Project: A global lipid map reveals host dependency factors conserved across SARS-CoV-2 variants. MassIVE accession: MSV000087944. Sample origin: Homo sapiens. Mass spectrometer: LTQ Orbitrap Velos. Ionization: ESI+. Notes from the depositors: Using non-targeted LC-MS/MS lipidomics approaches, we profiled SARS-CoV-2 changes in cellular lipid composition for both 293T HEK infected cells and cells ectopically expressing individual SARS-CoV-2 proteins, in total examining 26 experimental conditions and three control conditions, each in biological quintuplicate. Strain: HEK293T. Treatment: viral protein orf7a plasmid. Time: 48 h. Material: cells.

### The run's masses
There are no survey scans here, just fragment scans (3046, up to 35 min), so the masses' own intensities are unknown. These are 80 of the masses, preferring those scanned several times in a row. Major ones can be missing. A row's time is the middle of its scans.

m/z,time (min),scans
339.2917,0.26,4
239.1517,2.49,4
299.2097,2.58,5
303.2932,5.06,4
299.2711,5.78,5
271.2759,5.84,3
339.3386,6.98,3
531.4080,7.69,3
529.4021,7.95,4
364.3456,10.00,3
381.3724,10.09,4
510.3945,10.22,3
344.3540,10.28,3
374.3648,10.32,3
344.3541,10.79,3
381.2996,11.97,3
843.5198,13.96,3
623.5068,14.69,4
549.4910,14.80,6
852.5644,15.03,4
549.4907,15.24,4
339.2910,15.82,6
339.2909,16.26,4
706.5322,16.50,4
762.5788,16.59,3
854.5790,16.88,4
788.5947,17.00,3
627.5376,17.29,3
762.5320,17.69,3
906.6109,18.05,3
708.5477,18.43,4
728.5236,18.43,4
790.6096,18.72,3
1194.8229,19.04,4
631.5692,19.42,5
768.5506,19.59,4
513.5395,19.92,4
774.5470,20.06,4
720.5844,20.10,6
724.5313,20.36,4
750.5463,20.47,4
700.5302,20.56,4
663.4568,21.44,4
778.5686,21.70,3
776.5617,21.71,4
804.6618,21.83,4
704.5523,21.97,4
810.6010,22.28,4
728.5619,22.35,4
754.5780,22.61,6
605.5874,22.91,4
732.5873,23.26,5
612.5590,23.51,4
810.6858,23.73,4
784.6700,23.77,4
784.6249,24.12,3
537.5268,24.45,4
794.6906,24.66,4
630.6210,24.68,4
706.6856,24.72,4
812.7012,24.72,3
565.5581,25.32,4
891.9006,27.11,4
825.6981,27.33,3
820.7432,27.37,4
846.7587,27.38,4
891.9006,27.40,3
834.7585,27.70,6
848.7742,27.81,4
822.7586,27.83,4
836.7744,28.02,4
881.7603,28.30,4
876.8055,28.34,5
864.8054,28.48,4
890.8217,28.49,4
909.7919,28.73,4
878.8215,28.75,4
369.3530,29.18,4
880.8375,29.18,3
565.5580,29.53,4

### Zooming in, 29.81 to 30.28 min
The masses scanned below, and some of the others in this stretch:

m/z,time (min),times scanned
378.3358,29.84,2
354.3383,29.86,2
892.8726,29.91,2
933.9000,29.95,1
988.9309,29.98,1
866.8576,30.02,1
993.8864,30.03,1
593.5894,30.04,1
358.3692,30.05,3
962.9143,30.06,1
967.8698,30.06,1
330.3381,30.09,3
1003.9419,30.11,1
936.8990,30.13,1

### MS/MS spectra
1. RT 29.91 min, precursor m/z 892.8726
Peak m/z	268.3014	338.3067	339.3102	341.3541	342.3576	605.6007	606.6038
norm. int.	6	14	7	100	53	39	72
Best ion formula, uncertain: C57H114NO5+. A better scan would help confirm this. Much of the strong signal is not assigned to this ion.

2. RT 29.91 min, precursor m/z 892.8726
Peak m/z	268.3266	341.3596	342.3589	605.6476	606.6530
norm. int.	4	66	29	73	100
Best ion formula, uncertain: C57H114NO5+. A better scan would help confirm this.

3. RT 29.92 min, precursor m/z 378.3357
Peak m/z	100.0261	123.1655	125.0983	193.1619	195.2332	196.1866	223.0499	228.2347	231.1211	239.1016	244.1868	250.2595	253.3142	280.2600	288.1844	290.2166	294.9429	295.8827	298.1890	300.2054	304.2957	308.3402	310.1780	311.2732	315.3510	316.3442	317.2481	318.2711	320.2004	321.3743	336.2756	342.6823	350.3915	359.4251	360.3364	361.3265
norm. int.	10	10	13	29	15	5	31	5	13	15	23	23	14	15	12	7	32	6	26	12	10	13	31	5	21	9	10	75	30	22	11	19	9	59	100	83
Composition C22H45NNaO2+; not identified further. Another ion of the same compound would help confirm this. Much of the strong signal is not assigned to this ion.

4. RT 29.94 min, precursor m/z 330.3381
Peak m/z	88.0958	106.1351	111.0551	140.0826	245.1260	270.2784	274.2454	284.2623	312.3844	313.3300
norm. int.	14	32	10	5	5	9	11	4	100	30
Best ion formula, uncertain: C20H44NO2+. Much of the strong signal is not assigned to this ion.

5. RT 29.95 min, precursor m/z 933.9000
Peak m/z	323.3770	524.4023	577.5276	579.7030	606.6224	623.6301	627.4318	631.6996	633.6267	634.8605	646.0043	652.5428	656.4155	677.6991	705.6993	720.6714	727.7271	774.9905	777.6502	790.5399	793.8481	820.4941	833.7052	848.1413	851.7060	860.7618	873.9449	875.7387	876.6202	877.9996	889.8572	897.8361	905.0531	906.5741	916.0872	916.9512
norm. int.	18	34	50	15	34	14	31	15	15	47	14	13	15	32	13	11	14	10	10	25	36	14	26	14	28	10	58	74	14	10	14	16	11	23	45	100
Best ion formula, uncertain: C59H117N2O5+. Another ion of the same compound would help confirm this.

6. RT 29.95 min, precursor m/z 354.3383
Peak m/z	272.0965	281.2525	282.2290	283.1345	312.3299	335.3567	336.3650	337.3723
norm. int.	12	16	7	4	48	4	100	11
Best ion formula, uncertain: C22H44NO2+. Much of the strong signal is not assigned to this ion.

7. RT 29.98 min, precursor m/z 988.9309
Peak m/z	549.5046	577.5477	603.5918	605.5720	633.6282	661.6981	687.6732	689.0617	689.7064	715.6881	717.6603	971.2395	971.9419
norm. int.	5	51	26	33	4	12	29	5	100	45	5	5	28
Composition C63H122NO6+; not identified further. A better scan would help confirm this. Confidence 0.98.
Peaks:
715.6881 = C47H89NO3+•

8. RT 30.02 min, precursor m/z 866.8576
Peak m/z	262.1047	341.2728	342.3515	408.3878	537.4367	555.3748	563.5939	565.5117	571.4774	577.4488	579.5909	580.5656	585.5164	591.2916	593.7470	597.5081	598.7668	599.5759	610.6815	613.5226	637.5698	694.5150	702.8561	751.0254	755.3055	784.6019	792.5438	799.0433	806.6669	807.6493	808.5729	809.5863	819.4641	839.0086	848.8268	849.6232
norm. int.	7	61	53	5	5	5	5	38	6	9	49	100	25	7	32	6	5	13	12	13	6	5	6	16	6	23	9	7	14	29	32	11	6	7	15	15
Best ion formula, uncertain: C55H112NO5+. A better scan would help confirm this.

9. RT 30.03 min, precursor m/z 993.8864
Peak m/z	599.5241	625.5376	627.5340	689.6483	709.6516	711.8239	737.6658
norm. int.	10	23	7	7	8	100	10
Composition C63H118NaO6+; not identified further. A better scan would help confirm this.

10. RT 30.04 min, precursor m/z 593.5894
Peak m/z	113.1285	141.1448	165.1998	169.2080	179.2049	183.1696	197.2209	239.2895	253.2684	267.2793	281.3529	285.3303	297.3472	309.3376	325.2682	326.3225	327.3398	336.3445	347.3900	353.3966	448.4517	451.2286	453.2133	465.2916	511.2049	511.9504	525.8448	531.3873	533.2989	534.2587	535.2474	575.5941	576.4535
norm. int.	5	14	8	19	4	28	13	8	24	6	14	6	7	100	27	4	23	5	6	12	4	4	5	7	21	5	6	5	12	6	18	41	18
Best ion formula, uncertain: C39H77O3+. A better scan would help confirm this. Much of the strong signal is not assigned to this ion.

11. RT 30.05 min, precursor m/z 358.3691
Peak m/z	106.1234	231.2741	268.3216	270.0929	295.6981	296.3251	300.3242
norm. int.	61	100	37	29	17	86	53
Best ion formula, uncertain: C22H48NO2+.

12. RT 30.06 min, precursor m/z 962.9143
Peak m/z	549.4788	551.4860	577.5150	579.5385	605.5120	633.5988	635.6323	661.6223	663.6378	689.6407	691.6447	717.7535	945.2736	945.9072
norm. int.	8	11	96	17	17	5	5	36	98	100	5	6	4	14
Composition C61H120NO6+; not identified further. A better scan would help confirm this.

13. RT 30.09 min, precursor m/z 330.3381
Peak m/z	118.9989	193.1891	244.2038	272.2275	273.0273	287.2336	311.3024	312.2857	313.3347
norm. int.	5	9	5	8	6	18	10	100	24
Composition C20H44NO2+; not identified further. Much of the strong signal is not assigned to this ion.

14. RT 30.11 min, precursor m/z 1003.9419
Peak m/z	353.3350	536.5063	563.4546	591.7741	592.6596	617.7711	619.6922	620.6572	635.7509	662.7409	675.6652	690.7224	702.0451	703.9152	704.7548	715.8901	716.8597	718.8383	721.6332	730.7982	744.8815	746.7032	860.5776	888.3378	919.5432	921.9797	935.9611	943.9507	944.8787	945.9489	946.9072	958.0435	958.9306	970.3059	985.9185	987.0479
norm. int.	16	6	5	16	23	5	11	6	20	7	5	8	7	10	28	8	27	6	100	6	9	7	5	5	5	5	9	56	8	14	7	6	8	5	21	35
Best ion formula, uncertain: C63H123N2O6+. Another ion of the same compound would help confirm this.

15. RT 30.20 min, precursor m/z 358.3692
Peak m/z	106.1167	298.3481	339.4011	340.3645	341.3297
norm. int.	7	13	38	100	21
Best ion formula, uncertain: C22H48NO2+. A better scan would help confirm this.

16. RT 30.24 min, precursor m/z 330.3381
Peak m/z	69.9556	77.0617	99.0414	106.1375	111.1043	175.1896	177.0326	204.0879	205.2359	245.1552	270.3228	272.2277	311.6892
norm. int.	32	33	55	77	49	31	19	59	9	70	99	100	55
Best ion formula, uncertain: C20H44NO2+. Much of the strong signal is not assigned to this ion.

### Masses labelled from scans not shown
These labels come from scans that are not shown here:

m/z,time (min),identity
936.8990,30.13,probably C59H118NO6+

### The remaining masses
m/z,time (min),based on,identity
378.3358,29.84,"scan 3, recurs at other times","probably C22H45NNaO2+ (the spectrum may be mixed) (perhaps background, or a peak's tail)"
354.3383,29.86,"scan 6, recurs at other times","tentatively C22H44NO2+ (the spectrum may be mixed) (perhaps background, or a peak's tail)"
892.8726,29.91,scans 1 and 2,tentatively C57H114NO5+ (the spectrum may be mixed)
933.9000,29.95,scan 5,tentatively C59H117N2O5+
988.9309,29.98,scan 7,probably C63H122NO6+
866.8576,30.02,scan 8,tentatively C55H112NO5+
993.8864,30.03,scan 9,probably C63H118NaO6+
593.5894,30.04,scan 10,tentatively C39H77O3+ (the spectrum may be mixed)
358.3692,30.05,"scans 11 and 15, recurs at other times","tentatively C22H48NO2+ (perhaps background, or a peak's tail)"
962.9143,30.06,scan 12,probably C61H120NO6+
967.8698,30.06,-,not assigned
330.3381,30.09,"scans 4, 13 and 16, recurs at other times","tentatively C20H44NO2+ (the spectrum may be mixed) (perhaps background, or a peak's tail)"
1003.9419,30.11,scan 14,tentatively C63H123N2O6+